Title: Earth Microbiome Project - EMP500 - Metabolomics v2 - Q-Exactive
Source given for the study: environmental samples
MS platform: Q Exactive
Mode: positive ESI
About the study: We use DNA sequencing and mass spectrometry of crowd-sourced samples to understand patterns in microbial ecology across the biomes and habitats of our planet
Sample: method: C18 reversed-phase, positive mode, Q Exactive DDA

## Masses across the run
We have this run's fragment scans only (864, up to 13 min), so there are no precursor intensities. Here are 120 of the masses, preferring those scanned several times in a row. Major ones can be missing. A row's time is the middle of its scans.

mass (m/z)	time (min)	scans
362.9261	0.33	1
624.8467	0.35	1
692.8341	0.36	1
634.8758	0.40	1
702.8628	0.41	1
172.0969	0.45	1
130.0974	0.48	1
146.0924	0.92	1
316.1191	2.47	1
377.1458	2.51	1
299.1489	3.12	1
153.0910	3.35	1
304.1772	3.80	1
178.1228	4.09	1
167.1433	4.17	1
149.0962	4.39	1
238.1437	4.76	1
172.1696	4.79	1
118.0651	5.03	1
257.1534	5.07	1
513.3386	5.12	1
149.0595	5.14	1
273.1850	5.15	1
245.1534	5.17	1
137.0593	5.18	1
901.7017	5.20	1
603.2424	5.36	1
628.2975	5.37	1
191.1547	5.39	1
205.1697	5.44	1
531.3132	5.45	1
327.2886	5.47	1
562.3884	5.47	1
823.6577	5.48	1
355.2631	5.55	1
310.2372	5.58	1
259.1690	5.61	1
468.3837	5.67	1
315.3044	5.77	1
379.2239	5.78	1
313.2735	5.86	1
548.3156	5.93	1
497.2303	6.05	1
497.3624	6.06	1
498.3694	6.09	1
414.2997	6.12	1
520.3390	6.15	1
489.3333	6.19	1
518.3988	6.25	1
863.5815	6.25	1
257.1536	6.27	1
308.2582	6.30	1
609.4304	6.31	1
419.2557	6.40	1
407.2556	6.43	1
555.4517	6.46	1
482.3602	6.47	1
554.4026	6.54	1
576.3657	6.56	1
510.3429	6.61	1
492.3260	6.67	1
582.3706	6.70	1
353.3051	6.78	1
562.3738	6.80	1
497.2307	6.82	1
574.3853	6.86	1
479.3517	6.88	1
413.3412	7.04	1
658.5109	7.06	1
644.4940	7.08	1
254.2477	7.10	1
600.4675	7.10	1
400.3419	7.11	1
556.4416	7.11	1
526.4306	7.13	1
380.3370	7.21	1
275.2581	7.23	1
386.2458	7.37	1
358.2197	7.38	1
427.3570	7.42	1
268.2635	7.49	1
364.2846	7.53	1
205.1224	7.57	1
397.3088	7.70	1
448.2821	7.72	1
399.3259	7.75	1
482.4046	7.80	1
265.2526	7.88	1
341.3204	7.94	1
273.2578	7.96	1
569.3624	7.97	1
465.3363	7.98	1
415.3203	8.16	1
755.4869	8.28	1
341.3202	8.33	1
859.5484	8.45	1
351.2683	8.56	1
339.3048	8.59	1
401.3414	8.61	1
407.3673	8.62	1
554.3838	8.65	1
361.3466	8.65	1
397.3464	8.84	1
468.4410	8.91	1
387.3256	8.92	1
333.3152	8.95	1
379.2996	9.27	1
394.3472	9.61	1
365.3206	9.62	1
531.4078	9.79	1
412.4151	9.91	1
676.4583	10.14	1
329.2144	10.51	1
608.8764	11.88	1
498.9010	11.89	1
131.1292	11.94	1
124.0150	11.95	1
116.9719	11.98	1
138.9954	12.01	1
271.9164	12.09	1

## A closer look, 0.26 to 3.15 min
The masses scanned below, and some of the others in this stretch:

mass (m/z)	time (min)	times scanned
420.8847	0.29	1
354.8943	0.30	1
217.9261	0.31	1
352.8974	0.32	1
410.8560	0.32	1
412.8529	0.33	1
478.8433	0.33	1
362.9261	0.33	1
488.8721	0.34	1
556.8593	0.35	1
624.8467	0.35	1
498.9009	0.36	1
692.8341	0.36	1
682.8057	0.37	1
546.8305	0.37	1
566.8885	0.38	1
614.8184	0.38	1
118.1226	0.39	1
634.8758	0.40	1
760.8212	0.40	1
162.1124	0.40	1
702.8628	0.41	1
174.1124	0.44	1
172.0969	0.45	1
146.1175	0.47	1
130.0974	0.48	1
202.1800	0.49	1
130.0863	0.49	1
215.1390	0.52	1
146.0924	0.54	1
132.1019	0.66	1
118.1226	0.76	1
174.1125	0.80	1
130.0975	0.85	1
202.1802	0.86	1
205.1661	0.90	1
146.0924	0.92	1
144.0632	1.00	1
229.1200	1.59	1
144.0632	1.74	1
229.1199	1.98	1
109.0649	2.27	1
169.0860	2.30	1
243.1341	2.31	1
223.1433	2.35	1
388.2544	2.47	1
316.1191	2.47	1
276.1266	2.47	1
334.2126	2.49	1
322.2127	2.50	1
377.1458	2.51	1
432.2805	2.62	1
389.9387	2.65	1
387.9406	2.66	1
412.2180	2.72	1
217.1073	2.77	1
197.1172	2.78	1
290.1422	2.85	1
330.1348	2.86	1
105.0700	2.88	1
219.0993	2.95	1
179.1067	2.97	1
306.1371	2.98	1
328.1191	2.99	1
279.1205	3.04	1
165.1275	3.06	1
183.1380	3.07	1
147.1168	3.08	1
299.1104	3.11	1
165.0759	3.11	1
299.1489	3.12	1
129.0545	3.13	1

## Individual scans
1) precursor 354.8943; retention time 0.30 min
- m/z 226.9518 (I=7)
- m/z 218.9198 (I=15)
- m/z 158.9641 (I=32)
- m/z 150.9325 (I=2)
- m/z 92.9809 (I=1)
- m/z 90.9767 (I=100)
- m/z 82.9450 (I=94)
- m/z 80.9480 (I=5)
Reads as inorganic or metal-containing ion. (p = 0.80)

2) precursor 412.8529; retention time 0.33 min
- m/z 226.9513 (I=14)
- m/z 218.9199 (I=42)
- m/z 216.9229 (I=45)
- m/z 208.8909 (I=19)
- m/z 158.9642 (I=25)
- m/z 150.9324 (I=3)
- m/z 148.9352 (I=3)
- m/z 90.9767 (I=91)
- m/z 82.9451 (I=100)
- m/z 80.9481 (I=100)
Reads as inorganic or metal-containing ion. (p = 0.80)

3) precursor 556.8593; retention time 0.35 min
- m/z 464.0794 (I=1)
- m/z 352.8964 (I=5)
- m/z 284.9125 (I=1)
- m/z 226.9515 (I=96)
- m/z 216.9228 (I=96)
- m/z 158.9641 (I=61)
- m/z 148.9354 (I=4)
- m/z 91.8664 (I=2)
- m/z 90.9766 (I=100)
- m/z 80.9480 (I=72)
Reads as inorganic or metal-containing ion. (p = 0.80)

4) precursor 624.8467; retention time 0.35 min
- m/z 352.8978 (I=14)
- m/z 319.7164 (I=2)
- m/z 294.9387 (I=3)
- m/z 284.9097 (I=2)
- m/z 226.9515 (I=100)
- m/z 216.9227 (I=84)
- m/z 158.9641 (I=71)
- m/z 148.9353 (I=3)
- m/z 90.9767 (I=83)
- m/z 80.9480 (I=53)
Reads as inorganic or metal-containing ion. (p = 0.80)

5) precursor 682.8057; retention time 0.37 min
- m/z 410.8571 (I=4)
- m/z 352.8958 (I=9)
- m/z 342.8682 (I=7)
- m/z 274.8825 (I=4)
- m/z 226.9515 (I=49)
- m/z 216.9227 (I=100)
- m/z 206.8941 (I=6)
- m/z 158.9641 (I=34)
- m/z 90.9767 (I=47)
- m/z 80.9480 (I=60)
Reads as inorganic or metal-containing ion. (p = 0.80)

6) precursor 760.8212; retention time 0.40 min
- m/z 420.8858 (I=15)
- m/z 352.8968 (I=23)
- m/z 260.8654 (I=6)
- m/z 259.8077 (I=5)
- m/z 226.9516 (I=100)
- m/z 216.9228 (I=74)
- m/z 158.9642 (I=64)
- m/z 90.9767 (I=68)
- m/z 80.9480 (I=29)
Probably not a sample metabolite as such: salt cluster ion, C10H10O20ClNa12+. (p = 0.74)

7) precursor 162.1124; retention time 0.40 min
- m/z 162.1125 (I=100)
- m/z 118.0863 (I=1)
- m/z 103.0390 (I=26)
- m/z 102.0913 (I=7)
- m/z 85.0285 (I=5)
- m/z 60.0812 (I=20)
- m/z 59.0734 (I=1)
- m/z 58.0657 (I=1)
Composition C7H16NO3+; not identified further. (p = 1.00).
Peaks:
m/z 58.0657 C3H8N+
m/z 60.0812 C3H10N+
m/z 85.0285 C4H5O2+
m/z 102.0913 C5H12NO+ loss of C2H4O2
m/z 103.0390 C4H7O3+ loss of C3H9N
m/z 118.0863 C5H12NO2+ loss of C2H4O
m/z 162.1125 C7H16NO3+ precursor

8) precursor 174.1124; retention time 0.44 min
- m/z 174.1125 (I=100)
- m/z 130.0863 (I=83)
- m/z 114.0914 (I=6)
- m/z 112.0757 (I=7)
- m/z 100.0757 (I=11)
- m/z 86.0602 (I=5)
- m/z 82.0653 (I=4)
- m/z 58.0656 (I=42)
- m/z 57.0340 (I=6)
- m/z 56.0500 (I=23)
Likely formula C8H15NO3 ([M+H]+, ion C8H16NO3+). (p = 0.82).
Peaks:
m/z 56.0500 C3H6N+
m/z 57.0340 C3H5O+
m/z 58.0656 C3H8N+
m/z 82.0653 C5H8N+ loss of C3H8O3
m/z 86.0602 C4H8NO+ loss of C4H8O2
m/z 100.0757 C5H10NO+ loss of C3H6O2
m/z 112.0757 C6H10NO+ loss of C2H6O2
m/z 114.0914 C6H12NO+ loss of C2H4O2
m/z 130.0863 C6H12NO2+ loss of C2H4O
m/z 174.1125 C8H16NO3+ precursor

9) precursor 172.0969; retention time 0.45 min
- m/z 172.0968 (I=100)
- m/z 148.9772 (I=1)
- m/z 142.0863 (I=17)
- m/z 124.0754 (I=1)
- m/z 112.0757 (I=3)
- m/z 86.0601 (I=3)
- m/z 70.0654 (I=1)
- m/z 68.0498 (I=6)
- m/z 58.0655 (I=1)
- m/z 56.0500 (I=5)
Composition C8H14NO3+; not identified further. (p = 0.99).
Peaks:
m/z 56.0500 C3H6N+
m/z 58.0655 C3H8N+
m/z 68.0498 C4H6N+
m/z 70.0654 C4H8N+
m/z 86.0601 C4H8NO+ loss of C4H6O2
m/z 112.0757 C6H10NO+ loss of C2H4O2
m/z 124.0754 C7H10NO+ loss of CH4O2
m/z 142.0863 C7H12NO2+ loss of CH2O
m/z 172.0968 C8H14NO3+ precursor

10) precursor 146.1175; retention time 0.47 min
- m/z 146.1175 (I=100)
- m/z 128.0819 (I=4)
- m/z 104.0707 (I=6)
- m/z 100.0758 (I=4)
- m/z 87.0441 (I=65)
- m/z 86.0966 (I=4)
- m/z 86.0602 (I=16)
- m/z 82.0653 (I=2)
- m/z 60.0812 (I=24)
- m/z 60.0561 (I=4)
Composition C7H16NO2+; not identified further. (p = 1.00).
Peaks:
m/z 60.0812 C3H10N+ loss of C4H6O2
m/z 86.0602 C4H8NO+ loss of C3H8O
m/z 86.0966 C5H12N+ loss of C2H4O2
m/z 87.0441 C4H7O2+ loss of C3H9N
m/z 100.0758 C5H10NO+ loss of C2H6O
m/z 104.0707 C4H10NO2+ loss of C3H6
m/z 146.1175 C7H16NO2+ precursor

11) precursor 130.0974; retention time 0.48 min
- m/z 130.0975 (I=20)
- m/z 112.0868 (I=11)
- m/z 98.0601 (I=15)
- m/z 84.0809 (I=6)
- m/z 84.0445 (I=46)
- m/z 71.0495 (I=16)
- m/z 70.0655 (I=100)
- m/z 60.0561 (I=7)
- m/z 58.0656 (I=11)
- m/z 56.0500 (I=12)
Likely formula C5H11N3O ([M+H]+, ion C5H12N3O+). (p = 0.82).
Chance of each structure for C5H11N3O [M+H]+:
4-guanidinobutanal, N=C(N)NCCCC=O (0.29)
2-hydroxypyrrolidine-1-carboximidamide, N=C(N)N1CCCC1O (0.15)
not listed (0.56)
Peaks:
m/z 56.0500 C3H6N+ loss of C2H6N2O
m/z 58.0656 C3H8N+ loss of C2H4N2O
m/z 70.0655 C4H8N+ loss of CH4N2O
m/z 71.0495 C4H7O+ loss of CH5N3
m/z 84.0445 C4H6NO+ loss of CH6N2
m/z 112.0868 C5H10N3+ loss of H2O
m/z 130.0975 C5H12N3O+ precursor

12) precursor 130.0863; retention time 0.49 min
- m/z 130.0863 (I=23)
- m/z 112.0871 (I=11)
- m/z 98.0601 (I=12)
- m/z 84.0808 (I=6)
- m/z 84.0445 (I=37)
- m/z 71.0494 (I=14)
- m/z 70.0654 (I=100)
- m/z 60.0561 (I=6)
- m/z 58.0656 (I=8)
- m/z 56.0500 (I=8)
Composition C6H12NO2+; not identified further. (p = 0.99).
Peaks:
m/z 56.0500 C3H6N+ loss of C3H6O2
m/z 58.0656 C3H8N+ loss of C3H4O2
m/z 70.0654 C4H8N+ loss of C2H4O2
m/z 71.0494 C4H7O+ loss of C2H5NO
m/z 84.0445 C4H6NO+ loss of C2H6O
m/z 84.0808 C5H10N+ loss of CH2O2
m/z 98.0601 C5H8NO+ loss of CH4O
m/z 130.0863 C6H12NO2+ precursor

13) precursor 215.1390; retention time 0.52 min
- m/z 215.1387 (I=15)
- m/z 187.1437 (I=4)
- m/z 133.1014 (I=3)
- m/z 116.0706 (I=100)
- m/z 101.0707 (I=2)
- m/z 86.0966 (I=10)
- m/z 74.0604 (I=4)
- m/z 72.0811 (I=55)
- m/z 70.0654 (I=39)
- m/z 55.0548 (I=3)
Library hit: Valylproline; C10H18N2O3; [M+H]+; CC(C)C(N)C(=O)N1CCCC1C(=O)O.
Peaks:
m/z 55.0548 C4H7+
m/z 70.0654 C4H8N+ pyrrolinium (proline/pyrrolidine immonium)
m/z 72.0811 C4H10N+ valine immonium
m/z 74.0604 C3H8NO+
m/z 86.0966 C5H12N+
m/z 116.0706 C5H10NO2+ (piece *N1CCCC1C(=O)O)
m/z 215.1387 C10H19N2O3+ precursor

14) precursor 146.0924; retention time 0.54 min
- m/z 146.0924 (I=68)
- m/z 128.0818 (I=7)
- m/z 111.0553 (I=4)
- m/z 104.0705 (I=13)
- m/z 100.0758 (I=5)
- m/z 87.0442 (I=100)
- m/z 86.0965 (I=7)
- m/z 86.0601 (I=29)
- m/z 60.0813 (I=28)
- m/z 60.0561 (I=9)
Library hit: 4-guanidinobutanoic acid; C5H11N3O2; [M+H]+; C(CCC(=O)O)N=C(N)N.
Peaks:
m/z 60.0813 C3H10N+ loss of C2H2N2O2
m/z 86.0601 C4H8NO+ loss of CH4N2O
m/z 87.0442 C4H7O2+ (piece *CCCC(=O)O)
m/z 104.0705 C4H10NO2+ loss of CH2N2
m/z 111.0553 C5H7N2O+ loss of H2O + NH3
m/z 128.0818 C5H10N3O+ loss of H2O
m/z 146.0924 C5H12N3O2+ precursor

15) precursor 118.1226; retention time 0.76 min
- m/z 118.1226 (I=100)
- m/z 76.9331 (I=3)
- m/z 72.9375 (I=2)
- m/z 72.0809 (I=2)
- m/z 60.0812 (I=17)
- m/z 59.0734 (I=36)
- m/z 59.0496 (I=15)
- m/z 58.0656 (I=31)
[M]+ of C6H16NO; best candidate, uncertain: 2-methylcholine, CC(O)C[N+](C)(C)C. (p = 0.64).
Chance of each structure for C6H16NO [M]+:
2-methylcholine, CC(O)C[N+](C)(C)C (0.64)
3-hydroxypropyl(trimethyl)azanium, C[N+](C)(C)CCCO (0.07)
not listed (0.29)
Peaks:
m/z 58.0656 C3H8N+ loss of C3H8O
m/z 59.0496 C3H7O+ loss of C3H9N
m/z 60.0812 C3H10N+ loss of C3H6O
m/z 72.0809 C4H10N+ loss of C2H6O
m/z 118.1226 C6H16NO+ precursor

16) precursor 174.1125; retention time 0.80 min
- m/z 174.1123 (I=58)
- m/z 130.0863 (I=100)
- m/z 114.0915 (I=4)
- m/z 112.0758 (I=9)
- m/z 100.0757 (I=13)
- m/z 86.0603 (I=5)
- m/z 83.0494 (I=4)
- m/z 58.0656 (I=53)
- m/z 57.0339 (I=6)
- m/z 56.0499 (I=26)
Likely formula C8H15NO3 ([M+H]+, ion C8H16NO3+). (p = 0.82).
Peaks:
m/z 56.0499 C3H6N+
m/z 57.0339 C3H5O+
m/z 58.0656 C3H8N+
m/z 86.0603 C4H8NO+ loss of C4H8O2
m/z 100.0757 C5H10NO+ loss of C3H6O2
m/z 112.0758 C6H10NO+ loss of C2H6O2
m/z 130.0863 C6H12NO2+ loss of C2H4O
m/z 174.1123 C8H16NO3+ precursor

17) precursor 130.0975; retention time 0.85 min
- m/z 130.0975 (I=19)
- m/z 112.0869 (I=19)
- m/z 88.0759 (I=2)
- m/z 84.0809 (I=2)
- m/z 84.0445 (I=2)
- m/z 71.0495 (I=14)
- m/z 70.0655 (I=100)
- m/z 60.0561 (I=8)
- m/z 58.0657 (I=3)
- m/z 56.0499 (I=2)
Likely formula C5H11N3O ([M+H]+, ion C5H12N3O+). (p = 0.88).
Chance of each structure for C5H11N3O [M+H]+:
4-guanidinobutanal, N=C(N)NCCCC=O (0.30)
2-hydroxypyrrolidine-1-carboximidamide, N=C(N)N1CCCC1O (0.15)
not listed (0.55)
Peaks:
m/z 70.0655 C4H8N+ loss of CH4N2O
m/z 71.0495 C4H7O+ loss of CH5N3
m/z 112.0869 C5H10N3+ loss of H2O
m/z 130.0975 C5H12N3O+ precursor

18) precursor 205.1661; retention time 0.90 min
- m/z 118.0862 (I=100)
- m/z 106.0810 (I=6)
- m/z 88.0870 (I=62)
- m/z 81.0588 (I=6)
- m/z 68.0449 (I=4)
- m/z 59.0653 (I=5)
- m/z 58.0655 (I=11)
Tentative formulas, best first: C8H21N4O2+, score 0.59. If right, neutral C8H20N4O2, [M+H]+. If C8H21N4O2+: assigned ions: 118.0862 C5H12NO2+, 88.0870 C3H10N3+, 58.0655 C3H8N+.

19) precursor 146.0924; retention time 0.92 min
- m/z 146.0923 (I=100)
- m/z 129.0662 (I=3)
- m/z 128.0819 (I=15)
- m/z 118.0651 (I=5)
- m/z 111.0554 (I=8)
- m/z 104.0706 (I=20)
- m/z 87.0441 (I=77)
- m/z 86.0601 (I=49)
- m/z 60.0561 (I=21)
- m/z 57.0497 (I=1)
[M+H]+ of 4-guanidinobutanoic acid (C5H11N3O2); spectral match. NC(N)=NCCCC(=O)O.
Peaks:
m/z 86.0601 C4H8NO+ loss of CH4N2O
m/z 87.0441 C4H7O2+ (piece *CCCC(=O)O)
m/z 104.0706 C4H10NO2+ loss of CH2N2
m/z 111.0554 C5H7N2O+ loss of H2O + NH3
m/z 128.0819 C5H10N3O+ loss of H2O
m/z 129.0662 C5H9N2O2+ loss of NH3
m/z 146.0923 C5H12N3O2+ precursor

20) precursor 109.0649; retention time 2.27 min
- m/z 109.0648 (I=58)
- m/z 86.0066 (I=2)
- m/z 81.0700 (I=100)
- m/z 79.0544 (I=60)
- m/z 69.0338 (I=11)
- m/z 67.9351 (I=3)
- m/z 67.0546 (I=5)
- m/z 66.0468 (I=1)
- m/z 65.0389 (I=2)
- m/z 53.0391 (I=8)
Composition C7H9O+; not identified further. (p = 1.00).
Peaks:
m/z 53.0391 C4H5+ loss of C3H4O
m/z 67.0546 C5H7+ loss of C2H2O
m/z 69.0338 C4H5O+ loss of C3H4
m/z 79.0544 C6H7+ loss of CH2O
m/z 81.0700 C6H9+ loss of CO
m/z 109.0648 C7H9O+ precursor

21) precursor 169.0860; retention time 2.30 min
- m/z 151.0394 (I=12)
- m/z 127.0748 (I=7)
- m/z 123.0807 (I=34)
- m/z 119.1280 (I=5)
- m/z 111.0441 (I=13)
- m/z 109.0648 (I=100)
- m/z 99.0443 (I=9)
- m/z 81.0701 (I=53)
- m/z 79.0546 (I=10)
Likely formula C9H12O3 ([M+H]+, ion C9H13O3+). (p = 0.94).
Chance of each structure for C9H12O3 [M+H]+:
3-methyl-2-(3-oxobutyl)-2H-furan-5-one, CC(=O)CCC1OC(=O)C=C1C (0.36)
3,5-dimethyl-5-(2-oxopropyl)furan-2-one, CC(=O)CC1(C)C=C(C)C(=O)O1 (0.10)
CC(=O)CCC1=C(C)COC1=O (in silico) (0.05)
not listed (0.49)
Peaks:
m/z 79.0546 C6H7+ loss of C3H6O3
m/z 81.0701 C6H9+ loss of C3H4O3
m/z 99.0443 C5H7O2+ loss of C4H6O
m/z 109.0648 C7H9O+ loss of C2H4O2
m/z 111.0441 C6H7O2+ loss of C3H6O
m/z 123.0807 C8H11O+ loss of CH2O2
m/z 127.0748 C7H11O2+ loss of C2H2O

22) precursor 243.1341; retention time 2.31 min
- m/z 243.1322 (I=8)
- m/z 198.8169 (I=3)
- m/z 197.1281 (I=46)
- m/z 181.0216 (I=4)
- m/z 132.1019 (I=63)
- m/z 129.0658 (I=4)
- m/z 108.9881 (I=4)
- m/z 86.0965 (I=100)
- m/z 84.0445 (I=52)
Composition C11H19N2O4+; not identified further. (p = 1.00).
Peaks:
m/z 84.0445 C4H6NO+
m/z 86.0965 C5H12N+
m/z 129.0658 C5H9N2O2+
m/z 132.1019 C6H14NO2+
m/z 197.1281 C10H17N2O2+ loss of CH2O2
m/z 243.1322 C11H19N2O4+ precursor

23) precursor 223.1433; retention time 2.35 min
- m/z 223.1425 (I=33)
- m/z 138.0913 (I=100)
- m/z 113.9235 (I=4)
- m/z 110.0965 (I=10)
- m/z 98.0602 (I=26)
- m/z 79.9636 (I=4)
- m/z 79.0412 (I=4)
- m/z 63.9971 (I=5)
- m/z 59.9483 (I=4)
Composition C12H19N2O2+; not identified further. (p = 0.99).
Peaks:
m/z 98.0602 C5H8NO+
m/z 110.0965 C7H12N+
m/z 138.0913 C8H12NO+ loss of C4H7NO
m/z 223.1425 C12H19N2O2+ precursor

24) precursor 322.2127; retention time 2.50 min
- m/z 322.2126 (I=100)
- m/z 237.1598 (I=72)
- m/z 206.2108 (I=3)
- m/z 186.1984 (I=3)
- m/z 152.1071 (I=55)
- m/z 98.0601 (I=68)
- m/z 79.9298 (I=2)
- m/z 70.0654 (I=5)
Likely formula C17H27N3O3 ([M+H]+, ion C17H28N3O3+). (p = 0.73).
Peaks:
m/z 70.0654 C4H8N+
m/z 98.0601 C5H8NO+
m/z 152.1071 C9H14NO+
m/z 237.1598 C13H21N2O2+ loss of C4H7NO
m/z 322.2126 C17H28N3O3+ precursor

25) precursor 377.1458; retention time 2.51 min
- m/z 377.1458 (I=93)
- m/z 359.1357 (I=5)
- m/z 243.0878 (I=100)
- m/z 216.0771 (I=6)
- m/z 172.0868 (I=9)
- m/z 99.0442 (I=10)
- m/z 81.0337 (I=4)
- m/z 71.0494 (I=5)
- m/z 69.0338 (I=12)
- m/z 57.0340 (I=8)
[M+H]+ of Riboflavin (C17H20N4O6); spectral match. Cc1cc2nc3c(=O)[nH]c(=O)nc-3n(CC(O)C(O)C(O)CO)c2cc1C.
Peaks:
m/z 57.0340 C3H5O+
m/z 69.0338 C4H5O+
m/z 71.0494 C4H7O+
m/z 81.0337 C5H5O+
m/z 99.0442 C5H7O2+
m/z 172.0868 C10H10N3+
m/z 216.0771 C11H10N3O2+
m/z 243.0878 C12H11N4O2+ (piece *n1c2nc(=O)[nH]c(=O)c-2nc2cc(C)c(C)cc21)
m/z 359.1357 C17H19N4O5+ loss of H2O
m/z 377.1458 C17H21N4O6+ precursor

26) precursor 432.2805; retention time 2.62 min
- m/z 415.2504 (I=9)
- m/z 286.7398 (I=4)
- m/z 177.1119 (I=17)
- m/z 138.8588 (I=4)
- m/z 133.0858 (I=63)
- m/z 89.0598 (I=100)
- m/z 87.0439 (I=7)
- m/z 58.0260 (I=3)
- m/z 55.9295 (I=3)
Likely Nonaethylene glycol, OCCOCCOCCOCCOCCOCCOCCOCCOCCO (C18H38O10, [M+NH4]+). (p = 0.87).
Chance of each structure for C18H38O10 [M+NH4]+:
Nonaethylene glycol, OCCOCCOCCOCCOCCOCCOCCOCCOCCO (0.87)
not listed (0.13)
Peaks:
m/z 87.0439 C4H7O2+
m/z 89.0598 C4H9O2+ (piece *CCOCCO)
m/z 133.0858 C6H13O3+ (piece *CCOCCOCCO)
m/z 177.1119 C8H17O4+ (piece *CCOCCOCCOCCO)

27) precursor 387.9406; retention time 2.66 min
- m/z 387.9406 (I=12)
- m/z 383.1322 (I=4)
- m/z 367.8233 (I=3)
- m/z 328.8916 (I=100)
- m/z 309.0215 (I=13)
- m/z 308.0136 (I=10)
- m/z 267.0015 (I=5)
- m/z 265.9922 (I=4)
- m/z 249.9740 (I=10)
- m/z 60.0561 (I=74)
Likely formula C11H11Br2N5O ([M+H]+, ion C11H12Br2N5O+). (p = 0.97).
Chance of each structure for C11H11Br2N5O [M+H]+:
cylindradine A, NC1=NC2c3[nH]c(Br)c(Br)c3C(=O)N3CCCC23N1 (0.17)
Dibromoisophakellin, N=C1NC2c3c([nH]c(Br)c3Br)C(=O)N3CCCC23N1 (0.13)
Dibromophakellin - CASMI2016 Category 1 - Challenge 6, NC1=NC2n3c(cc(Br)c3Br)C(=O)N3CCCC23N1 (0.06)
not listed (0.64)
Peaks:
m/z 249.9740 C10H7BrN2O+•
m/z 265.9922 C10H9BrN3O+
m/z 308.0136 C11H11BrN5O+ loss of HBr
m/z 309.0215 C11H12BrN5O+•
m/z 328.8916 C10H7Br2N2O+ loss of CH5N3
m/z 387.9406 C11H12Br2N5O+ precursor

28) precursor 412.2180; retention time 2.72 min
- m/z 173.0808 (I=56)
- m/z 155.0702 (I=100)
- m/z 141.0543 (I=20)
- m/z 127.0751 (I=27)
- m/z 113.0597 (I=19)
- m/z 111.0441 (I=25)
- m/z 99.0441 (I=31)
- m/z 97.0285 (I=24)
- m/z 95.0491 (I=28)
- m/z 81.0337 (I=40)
Likely formula C17H30O10 ([M+NH4]+, ion C17H34NO10+). (p = 0.85).
Peaks:
m/z 81.0337 C5H5O+
m/z 95.0491 C6H7O+
m/z 97.0285 C5H5O2+
m/z 99.0441 C5H7O2+
m/z 111.0441 C6H7O2+
m/z 113.0597 C6H9O2+
m/z 127.0751 C7H11O2+
m/z 141.0543 C7H9O3+
m/z 155.0702 C8H11O3+
m/z 173.0808 C8H13O4+

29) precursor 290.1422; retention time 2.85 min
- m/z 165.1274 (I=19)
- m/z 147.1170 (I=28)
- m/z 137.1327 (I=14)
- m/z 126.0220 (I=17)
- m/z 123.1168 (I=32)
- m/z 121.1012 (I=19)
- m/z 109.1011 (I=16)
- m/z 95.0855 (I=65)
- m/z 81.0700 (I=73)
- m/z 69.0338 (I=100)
Likely formula C13H23NO4S ([M+H]+, ion C13H24NO4S+). (p = 0.85).
Peaks:
m/z 69.0338 C4H5O+
m/z 81.0700 C6H9+
m/z 95.0855 C7H11+
m/z 109.1011 C8H13+
m/z 126.0220 C2H8NO3S+
m/z 137.1327 C10H17+
m/z 147.1170 C11H15+
m/z 165.1274 C11H17O+

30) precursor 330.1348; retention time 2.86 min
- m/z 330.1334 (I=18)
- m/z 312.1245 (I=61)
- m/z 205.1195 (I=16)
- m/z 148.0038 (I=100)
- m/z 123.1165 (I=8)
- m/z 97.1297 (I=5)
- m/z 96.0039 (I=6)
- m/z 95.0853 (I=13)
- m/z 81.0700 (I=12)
Likely formula C13H25NO5S ([M+Na]+, ion C13H25NNaO5S+). (p = 0.98).
Peaks:
m/z 81.0700 C6H9+
m/z 95.0853 C7H11+
m/z 205.1195 C11H18NaO2+
m/z 312.1245 C13H23NNaO4S+ loss of H2O
m/z 330.1334 C13H25NNaO5S+ precursor

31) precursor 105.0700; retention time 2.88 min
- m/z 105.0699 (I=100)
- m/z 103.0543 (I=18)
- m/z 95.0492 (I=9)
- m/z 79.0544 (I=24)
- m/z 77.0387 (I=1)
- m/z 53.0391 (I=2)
Composition C8H9+; not identified further.

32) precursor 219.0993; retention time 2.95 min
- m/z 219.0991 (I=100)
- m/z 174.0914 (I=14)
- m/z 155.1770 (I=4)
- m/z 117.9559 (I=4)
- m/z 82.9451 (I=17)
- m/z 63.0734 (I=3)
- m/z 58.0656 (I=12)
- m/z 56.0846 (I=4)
Best ion formula, uncertain: C11H16NaO3+. This scan alone may not settle the call.

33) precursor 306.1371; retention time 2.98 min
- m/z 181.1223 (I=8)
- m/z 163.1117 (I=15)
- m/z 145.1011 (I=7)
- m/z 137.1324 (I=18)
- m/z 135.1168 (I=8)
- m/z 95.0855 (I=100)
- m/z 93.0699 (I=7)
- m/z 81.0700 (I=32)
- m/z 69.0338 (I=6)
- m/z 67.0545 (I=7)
Best ion formula, uncertain: C13H24NO5S+. (p = 0.90).
Peaks:
m/z 67.0545 C5H7+
m/z 69.0338 C4H5O+
m/z 81.0700 C6H9+
m/z 93.0699 C7H9+
m/z 95.0855 C7H11+
m/z 137.1324 C10H17+
m/z 145.1011 C11H13+
m/z 163.1117 C11H15O+
m/z 181.1223 C11H17O2+

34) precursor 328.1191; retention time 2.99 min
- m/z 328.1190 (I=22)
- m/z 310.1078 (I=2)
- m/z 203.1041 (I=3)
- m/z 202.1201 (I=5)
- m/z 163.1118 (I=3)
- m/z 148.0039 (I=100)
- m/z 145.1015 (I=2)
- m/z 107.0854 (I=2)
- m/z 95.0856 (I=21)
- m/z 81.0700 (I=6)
Likely formula C13H23NO5S ([M+Na]+, ion C13H23NNaO5S+). (p = 0.99).
Peaks:
m/z 81.0700 C6H9+
m/z 95.0856 C7H11+
m/z 148.0039 C2H7NNaO3S+
m/z 202.1201 C11H17NNaO+
m/z 328.1190 C13H23NNaO5S+ precursor

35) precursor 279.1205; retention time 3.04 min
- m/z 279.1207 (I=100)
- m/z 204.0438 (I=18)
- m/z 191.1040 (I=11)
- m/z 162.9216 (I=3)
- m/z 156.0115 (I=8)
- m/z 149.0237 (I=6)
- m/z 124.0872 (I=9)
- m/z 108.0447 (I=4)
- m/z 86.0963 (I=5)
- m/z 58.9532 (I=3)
By mass alone: 124.0872 C6H10N3+, 108.0447 C6H6NO+, 86.0963 C5H12N+. Possible markers: 86.0963 (leucine or isoleucine immonium).

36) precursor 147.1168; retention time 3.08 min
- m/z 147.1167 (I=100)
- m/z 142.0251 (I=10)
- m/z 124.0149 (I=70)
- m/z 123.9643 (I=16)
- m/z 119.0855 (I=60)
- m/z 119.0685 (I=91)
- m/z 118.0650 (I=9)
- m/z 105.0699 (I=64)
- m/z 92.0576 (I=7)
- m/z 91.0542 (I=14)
Composition C11H15+; not identified further. This scan alone may not settle the call.

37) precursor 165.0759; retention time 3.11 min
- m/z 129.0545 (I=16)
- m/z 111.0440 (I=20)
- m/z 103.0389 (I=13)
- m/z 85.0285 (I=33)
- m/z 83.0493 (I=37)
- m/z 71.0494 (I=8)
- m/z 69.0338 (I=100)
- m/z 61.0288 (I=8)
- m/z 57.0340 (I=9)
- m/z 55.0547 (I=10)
Composition C6H13O5+; not identified further. (p = 1.00). Class: Organooxygen compounds.
Peaks:
m/z 55.0547 C4H7+
m/z 57.0340 C3H5O+
m/z 61.0288 C2H5O2+
m/z 69.0338 C4H5O+
m/z 71.0494 C4H7O+ loss of C2H6O4
m/z 83.0493 C5H7O+
m/z 85.0285 C4H5O2+
m/z 103.0389 C4H7O3+ loss of C2H6O2
m/z 111.0440 C6H7O2+ loss of 3 H2O
m/z 129.0545 C6H9O3+ loss of 2 H2O

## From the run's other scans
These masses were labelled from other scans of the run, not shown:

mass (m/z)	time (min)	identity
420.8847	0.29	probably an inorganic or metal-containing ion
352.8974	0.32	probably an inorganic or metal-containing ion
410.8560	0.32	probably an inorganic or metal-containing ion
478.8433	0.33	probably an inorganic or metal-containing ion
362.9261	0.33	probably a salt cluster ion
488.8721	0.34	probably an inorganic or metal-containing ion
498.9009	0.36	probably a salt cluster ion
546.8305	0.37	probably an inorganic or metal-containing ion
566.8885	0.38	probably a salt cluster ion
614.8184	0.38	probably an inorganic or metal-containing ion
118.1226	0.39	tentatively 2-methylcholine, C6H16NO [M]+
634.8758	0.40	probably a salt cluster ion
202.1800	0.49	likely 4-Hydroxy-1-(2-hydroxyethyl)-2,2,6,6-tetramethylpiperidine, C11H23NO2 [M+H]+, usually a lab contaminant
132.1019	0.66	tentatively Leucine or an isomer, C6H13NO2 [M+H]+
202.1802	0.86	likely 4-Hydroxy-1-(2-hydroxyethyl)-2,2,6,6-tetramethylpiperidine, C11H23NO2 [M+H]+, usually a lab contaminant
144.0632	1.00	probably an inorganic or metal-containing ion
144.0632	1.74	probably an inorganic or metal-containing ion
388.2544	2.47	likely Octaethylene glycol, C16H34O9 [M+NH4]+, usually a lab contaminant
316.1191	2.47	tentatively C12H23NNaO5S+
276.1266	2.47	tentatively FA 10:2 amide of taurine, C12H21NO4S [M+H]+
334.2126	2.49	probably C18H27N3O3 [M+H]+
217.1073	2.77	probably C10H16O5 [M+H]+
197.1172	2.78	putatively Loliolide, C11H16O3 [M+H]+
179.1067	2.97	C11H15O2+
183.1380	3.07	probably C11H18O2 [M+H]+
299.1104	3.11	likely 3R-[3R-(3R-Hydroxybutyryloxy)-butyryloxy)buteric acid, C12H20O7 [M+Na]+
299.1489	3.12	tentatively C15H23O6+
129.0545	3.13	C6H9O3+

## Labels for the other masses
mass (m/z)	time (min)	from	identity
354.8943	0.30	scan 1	probably an inorganic or metal-containing ion
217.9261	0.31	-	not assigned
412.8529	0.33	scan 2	probably an inorganic or metal-containing ion
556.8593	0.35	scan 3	probably an inorganic or metal-containing ion
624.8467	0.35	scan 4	probably an inorganic or metal-containing ion
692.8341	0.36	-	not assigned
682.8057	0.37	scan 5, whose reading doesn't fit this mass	not assigned
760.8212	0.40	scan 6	probably a salt cluster ion
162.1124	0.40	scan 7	C7H16NO3+
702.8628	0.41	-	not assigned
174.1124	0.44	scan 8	probably C8H15NO3 [M+H]+
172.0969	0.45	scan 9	C8H14NO3+
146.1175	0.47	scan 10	C7H16NO2+
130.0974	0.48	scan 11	probably C5H11N3O [M+H]+
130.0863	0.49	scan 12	C6H12NO2+
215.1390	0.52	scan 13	putatively Valylproline, C10H18N2O3 [M+H]+
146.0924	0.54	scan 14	putatively 4-guanidinobutanoic acid, C5H11N3O2 [M+H]+
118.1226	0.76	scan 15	tentatively 2-methylcholine, C6H16NO [M]+
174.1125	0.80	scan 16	probably C8H15NO3 [M+H]+
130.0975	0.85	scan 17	probably C5H11N3O [M+H]+
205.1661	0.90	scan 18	not assigned
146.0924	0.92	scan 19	putatively 4-guanidinobutanoic acid, C5H11N3O2 [M+H]+
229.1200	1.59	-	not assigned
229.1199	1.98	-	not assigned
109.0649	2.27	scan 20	C7H9O+
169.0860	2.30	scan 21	probably C9H12O3 [M+H]+
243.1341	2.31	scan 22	C11H19N2O4+
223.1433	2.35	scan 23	C12H19N2O2+
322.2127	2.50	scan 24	probably C17H27N3O3 [M+H]+
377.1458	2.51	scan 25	putatively Riboflavin, C17H20N4O6 [M+H]+
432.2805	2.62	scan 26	likely Nonaethylene glycol, C18H38O10 [M+NH4]+, usually a lab contaminant
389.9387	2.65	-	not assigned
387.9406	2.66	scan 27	probably C11H11Br2N5O [M+H]+
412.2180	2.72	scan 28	probably C17H30O10 [M+NH4]+
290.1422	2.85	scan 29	probably C13H23NO4S [M+H]+
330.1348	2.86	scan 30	probably C13H25NO5S [M+Na]+
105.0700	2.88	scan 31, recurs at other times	probably C8H9+ (perhaps background, or a peak's tail)
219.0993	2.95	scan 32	tentatively C11H16NaO3+
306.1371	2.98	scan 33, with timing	probably [M+H]+ of the molecule that gives 328.1191 (C13H23NO5S)
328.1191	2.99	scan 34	probably C13H23NO5S [M+Na]+
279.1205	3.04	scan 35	not assigned
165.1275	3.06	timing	probably [M+H-H2O]+ of the molecule that gives 183.1380 (C11H18O2)
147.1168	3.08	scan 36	probably C11H15+
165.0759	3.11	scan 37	C6H13O5+

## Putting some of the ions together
- At 2.99 min, 2 masses probably come from one molecule, C13H23NO5S: 328.1191 [M+Na]+ and 306.1371 [M+H]+.
- At 3.07 min, 2 masses probably come from one molecule, C11H18O2: 183.1380 [M+H]+ and 165.1275 [M+H-H2O]+.